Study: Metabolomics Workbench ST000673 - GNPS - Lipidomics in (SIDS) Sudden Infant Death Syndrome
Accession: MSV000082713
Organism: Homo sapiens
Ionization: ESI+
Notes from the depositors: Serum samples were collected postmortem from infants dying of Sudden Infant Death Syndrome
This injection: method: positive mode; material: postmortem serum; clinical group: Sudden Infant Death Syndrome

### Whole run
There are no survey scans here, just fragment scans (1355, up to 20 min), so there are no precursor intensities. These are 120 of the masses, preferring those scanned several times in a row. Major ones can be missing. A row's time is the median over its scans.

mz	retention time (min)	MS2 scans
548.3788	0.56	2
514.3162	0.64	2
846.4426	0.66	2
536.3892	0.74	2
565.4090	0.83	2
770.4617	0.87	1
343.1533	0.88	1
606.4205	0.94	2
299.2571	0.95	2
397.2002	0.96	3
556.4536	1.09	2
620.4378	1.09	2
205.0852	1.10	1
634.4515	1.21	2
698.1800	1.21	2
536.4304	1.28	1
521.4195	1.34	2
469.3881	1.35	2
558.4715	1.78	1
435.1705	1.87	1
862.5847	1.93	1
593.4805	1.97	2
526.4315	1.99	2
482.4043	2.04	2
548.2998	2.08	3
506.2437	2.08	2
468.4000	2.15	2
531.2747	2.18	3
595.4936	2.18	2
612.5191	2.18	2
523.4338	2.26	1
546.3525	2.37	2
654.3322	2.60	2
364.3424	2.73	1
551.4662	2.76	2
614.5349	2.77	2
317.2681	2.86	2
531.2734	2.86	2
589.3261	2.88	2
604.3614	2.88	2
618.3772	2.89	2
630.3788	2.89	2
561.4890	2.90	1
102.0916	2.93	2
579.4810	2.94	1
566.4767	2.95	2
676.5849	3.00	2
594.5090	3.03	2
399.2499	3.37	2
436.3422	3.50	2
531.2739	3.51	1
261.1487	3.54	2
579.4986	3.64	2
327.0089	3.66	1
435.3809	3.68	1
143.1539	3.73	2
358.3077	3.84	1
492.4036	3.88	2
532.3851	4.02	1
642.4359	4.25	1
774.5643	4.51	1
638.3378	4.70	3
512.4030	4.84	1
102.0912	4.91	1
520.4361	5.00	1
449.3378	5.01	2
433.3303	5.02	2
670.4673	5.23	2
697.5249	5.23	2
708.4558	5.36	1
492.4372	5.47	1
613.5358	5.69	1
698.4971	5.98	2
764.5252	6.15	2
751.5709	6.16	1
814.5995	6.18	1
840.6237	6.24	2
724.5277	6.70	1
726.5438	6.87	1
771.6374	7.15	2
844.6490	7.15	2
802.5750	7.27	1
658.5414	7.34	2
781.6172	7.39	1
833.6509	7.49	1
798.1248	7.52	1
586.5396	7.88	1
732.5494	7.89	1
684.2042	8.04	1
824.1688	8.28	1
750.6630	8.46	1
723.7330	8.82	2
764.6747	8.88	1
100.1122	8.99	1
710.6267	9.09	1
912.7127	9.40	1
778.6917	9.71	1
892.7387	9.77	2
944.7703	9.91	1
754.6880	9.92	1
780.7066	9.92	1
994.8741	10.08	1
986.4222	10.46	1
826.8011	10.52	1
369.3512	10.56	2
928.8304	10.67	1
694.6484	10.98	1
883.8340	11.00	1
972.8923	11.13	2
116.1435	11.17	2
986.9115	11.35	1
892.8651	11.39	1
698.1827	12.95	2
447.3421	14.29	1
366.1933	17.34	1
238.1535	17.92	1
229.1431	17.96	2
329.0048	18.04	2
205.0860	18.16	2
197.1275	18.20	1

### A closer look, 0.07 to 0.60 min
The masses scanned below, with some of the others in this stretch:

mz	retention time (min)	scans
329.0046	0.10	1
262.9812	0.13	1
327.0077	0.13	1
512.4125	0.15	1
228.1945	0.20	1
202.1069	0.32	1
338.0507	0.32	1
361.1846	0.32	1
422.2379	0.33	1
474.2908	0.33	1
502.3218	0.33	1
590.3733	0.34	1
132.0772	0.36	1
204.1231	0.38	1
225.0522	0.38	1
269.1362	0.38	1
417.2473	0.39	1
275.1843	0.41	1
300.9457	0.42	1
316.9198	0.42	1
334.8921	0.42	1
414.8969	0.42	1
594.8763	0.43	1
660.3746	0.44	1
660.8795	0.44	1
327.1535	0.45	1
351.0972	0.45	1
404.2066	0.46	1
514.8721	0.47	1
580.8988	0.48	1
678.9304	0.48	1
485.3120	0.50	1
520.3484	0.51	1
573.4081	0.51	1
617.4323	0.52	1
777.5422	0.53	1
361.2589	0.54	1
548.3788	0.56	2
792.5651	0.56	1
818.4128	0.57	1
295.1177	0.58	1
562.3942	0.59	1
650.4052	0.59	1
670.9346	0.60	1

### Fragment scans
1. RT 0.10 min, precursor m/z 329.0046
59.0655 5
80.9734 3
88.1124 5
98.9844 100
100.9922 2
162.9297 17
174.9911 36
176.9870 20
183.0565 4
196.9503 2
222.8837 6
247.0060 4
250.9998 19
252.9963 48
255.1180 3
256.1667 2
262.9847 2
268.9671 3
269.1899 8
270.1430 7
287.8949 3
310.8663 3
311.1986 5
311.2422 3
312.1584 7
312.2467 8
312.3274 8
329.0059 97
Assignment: No formula scored well. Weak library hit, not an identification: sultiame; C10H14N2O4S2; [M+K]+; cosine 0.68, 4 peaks.

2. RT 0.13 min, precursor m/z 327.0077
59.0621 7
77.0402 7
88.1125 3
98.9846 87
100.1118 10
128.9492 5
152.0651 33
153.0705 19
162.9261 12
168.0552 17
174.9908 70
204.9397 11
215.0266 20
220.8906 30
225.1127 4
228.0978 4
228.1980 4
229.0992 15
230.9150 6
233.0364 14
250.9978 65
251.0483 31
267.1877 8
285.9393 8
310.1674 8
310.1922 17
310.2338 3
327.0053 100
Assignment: Best ion formula, uncertain: C9H19Cl3O4P+. The call may need more than this one scan.

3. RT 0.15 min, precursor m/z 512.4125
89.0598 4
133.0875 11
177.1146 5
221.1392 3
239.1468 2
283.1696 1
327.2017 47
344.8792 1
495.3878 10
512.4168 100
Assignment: C26H58NO8+; most likely C26H54O8 as [M+NH4]+. No structure assigned. Class: Organooxygen compounds.
Possible structures for C26H54O8 [M+NH4]+ (probability): Dodecylheptaglycol, CCCCCCCCCCCCOCCOCCOCCOCCOCCOCCOCCO, p=14% | CCCCCCCCCCC(C)OCCOCCOCCOCCOCCOCCOCCO (in silico), p=7% | CCCCCCCC(CCCC)OCCOCCOCCOCCOCCOCCOCCO, p=6% | none of these, p=73%
Annotated peaks: 89.0598 C4H9O2+ | 177.1146 C11H15NO+• | 221.1392 C10H21O5+ | 327.2017 C14H31O8+ | 495.3878 C26H55O8+ | 512.4168 C26H58NO8+ precursor

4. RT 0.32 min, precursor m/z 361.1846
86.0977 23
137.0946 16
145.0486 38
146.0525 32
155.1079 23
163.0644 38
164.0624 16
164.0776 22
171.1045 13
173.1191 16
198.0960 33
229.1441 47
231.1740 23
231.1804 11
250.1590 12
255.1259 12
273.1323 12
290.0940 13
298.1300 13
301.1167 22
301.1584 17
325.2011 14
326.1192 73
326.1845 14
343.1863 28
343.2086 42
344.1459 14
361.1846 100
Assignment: Mass differences fit C5H8O4 to 229.1441. Fragments with one fitting formula: 155.1079 C9H15O2+. No formula scored well. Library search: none.

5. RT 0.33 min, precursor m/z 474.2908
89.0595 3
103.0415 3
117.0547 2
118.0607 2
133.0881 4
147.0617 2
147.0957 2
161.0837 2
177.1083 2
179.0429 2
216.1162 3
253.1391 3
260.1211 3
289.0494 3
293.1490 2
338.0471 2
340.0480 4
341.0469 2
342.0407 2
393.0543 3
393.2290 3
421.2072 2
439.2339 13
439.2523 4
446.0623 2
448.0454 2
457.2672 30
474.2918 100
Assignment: Mass differences fit NH3 to 457.2672. Fragments with one fitting formula: 117.0547 C5H9O3+, 89.0595 C4H9O2+. No formula scored well. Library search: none.

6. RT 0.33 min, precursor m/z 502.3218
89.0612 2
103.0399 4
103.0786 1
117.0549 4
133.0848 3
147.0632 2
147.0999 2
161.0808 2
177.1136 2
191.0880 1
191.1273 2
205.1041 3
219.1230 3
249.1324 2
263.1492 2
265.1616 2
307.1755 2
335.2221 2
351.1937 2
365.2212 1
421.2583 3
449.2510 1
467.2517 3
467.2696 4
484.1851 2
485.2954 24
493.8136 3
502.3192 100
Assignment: Mass differences fit NH3 to 485.2954. Fragments with one fitting formula: 117.0549 C5H9O3+, 103.0399 C4H7O3+. No formula scored well. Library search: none.

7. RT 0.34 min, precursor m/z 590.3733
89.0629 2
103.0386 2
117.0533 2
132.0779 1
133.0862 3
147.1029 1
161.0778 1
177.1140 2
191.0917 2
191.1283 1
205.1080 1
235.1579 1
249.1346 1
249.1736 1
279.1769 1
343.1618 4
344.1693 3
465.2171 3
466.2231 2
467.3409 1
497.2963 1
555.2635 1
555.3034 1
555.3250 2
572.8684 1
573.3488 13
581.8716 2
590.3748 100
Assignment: Mass differences fit NH3 to 573.3488. Fragments with one fitting formula: 103.0386 C4H7O3+. No formula scored well. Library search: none.

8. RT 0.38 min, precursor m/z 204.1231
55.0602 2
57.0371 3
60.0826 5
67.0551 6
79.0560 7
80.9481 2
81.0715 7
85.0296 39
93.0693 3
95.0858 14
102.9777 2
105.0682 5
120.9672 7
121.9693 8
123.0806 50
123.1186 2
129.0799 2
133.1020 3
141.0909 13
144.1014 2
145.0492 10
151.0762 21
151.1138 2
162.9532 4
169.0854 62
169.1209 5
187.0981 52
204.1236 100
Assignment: The ion is C9H18NO4+.
Annotated peaks: 67.0551 C5H7+ | 93.0693 C7H9+ | 95.0858 C7H11+ | 123.0806 C8H11O+ | 141.0909 C8H13O2+ | 145.0492 C6H9O4+ | 151.0762 C9H11O2+ | 169.0854 C9H13O3+ | 204.1236 C9H18NO4+ precursor

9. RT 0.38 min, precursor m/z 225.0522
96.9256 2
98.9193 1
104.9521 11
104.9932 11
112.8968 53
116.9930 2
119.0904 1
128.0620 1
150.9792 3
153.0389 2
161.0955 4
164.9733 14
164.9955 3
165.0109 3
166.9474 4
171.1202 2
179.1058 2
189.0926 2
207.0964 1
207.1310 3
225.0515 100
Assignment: Best ion formula, uncertain: C9H14KO4+. This ion alone may not settle the call.

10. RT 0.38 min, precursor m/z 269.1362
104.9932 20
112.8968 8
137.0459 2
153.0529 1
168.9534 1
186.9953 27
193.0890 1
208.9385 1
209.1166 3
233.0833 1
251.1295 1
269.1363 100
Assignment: The ion is C12H22NaO5+. This ion alone may not settle the call.

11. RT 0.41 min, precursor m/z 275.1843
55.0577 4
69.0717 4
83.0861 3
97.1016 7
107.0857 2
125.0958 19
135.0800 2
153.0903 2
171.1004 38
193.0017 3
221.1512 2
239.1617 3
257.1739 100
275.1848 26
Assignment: C14H27O5+; most likely C14H26O5 as [M+H]+. No structure assigned.
Annotated peaks: 97.1016 C7H13+ | 125.0958 C8H13O+ | 257.1739 C14H25O4+ | 275.1848 C14H27O5+ precursor

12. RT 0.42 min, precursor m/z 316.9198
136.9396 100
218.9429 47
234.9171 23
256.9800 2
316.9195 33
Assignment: Likely salt cluster ion: C4H9O8PNaK2+.

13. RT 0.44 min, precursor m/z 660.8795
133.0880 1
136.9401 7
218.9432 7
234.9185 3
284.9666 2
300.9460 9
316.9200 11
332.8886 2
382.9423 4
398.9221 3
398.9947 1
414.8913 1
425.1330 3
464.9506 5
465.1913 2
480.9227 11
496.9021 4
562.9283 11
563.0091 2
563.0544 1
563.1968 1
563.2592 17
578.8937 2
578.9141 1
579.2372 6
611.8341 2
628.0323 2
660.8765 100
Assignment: Likely inorganic or metal-containing ion.

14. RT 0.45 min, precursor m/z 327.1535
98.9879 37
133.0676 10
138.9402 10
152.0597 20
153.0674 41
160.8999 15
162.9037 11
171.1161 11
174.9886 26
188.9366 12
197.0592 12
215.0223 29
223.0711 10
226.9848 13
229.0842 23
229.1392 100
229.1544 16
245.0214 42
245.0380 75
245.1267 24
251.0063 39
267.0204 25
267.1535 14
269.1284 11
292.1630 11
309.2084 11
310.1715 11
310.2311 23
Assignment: Best ion formula, uncertain: C15H23N2O6+. The call may need more than this one scan.

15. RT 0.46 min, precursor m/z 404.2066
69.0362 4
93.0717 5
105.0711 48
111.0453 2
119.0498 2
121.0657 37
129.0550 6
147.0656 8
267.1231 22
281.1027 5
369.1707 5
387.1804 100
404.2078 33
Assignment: C22H30NO6+; most likely C22H26O6 as [M+NH4]+. No structure assigned.
Possible structures for C22H26O6 [M+NH4]+ (probability): Cc1ccc(C2OC3COC(c4ccc(C)cc4)OC3C(C(O)CO)O2)cc1, p=47% | Cc1cccc(C2OC3COC(c4cccc(C)c4)OC3C(C(O)CO)O2)c1, p=6% | Cc1ccccc1C1OC2COC(c3ccccc3C)OC2C(C(O)CO)O1, p=5% | Cc1ccc(C2OCC(C3OC(c4ccc(C)cc4)OC3C(O)CO)O2)cc1, p=4% | none of these, p=38%
Annotated peaks: 121.0657 C8H9O+ | 129.0550 C6H9O3+ | 147.0656 C6H11O4+ | 267.1231 C14H19O5+ | 281.1027 C14H17O6+ | 369.1707 C22H25O5+ | 387.1804 C22H27O6+ | 404.2078 C22H30NO6+ precursor

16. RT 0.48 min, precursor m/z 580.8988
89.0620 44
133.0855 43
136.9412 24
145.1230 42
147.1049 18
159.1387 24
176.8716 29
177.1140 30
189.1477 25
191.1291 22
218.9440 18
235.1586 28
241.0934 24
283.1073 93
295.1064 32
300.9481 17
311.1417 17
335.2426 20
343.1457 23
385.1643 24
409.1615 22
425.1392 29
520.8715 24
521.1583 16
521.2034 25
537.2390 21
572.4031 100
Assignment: Fragments with one fitting formula: 159.1387 C9H19O2+, 145.1230 C8H17O2+. No formula scored well. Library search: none.

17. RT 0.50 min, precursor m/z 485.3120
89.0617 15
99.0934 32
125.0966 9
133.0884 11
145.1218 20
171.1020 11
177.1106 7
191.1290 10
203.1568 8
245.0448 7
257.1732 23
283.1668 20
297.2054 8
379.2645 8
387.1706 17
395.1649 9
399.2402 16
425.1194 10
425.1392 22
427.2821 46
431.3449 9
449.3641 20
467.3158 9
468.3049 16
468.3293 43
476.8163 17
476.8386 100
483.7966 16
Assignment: Fragments with one fitting formula: 125.0966 C8H13O+. No formula scored well. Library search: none.

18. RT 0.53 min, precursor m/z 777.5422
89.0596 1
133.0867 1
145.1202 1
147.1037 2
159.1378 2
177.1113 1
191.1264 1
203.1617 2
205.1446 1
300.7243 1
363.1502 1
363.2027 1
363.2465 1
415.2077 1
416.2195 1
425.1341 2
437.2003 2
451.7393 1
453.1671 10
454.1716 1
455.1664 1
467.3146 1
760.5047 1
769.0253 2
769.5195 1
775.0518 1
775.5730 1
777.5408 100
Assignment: Fragments with one fitting formula: 133.0867 C6H13O3+, 89.0596 C4H9O2+. No formula scored well. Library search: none.

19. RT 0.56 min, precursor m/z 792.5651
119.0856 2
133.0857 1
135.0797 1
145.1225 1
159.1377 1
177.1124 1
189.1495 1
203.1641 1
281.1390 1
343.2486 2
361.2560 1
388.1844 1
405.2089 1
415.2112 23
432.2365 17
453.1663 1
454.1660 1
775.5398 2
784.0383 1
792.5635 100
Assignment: Mass differences fit NH3 to 775.5398. Fragments with one fitting formula: 119.0856 C9H11+. No formula scored well. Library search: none.

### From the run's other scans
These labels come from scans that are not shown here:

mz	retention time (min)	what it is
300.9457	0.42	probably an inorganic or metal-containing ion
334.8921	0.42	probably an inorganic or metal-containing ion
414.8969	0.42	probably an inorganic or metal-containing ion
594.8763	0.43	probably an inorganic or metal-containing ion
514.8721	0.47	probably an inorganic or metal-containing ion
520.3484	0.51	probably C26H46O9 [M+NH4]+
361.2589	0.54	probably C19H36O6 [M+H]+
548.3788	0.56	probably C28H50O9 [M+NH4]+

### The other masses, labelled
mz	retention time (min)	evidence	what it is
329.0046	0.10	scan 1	unknown
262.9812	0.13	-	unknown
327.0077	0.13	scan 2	tentatively C9H19Cl3O4P+
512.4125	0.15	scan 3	probably C26H54O8 [M+NH4]+
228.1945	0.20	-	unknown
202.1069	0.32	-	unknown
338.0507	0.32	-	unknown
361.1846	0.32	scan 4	unknown
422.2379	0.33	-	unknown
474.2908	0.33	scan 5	unknown
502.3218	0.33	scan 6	unknown
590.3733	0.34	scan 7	unknown
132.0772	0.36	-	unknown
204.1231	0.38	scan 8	C9H18NO4+
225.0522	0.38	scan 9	tentatively C9H14KO4+
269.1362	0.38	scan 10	probably C12H22NaO5+
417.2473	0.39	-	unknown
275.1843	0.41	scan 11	probably C14H26O5 [M+H]+
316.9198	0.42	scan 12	probably a salt cluster ion
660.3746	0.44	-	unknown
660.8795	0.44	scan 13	probably an inorganic or metal-containing ion
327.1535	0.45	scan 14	tentatively C15H23N2O6+
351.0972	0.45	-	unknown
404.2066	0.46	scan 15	probably C22H26O6 [M+NH4]+
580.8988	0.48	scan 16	unknown
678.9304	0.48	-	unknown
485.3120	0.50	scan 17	unknown
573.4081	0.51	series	likely a PEG-type polymer or detergent, in a series 44.026 Da apart in neutral mass
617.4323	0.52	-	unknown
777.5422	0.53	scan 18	unknown
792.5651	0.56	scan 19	unknown
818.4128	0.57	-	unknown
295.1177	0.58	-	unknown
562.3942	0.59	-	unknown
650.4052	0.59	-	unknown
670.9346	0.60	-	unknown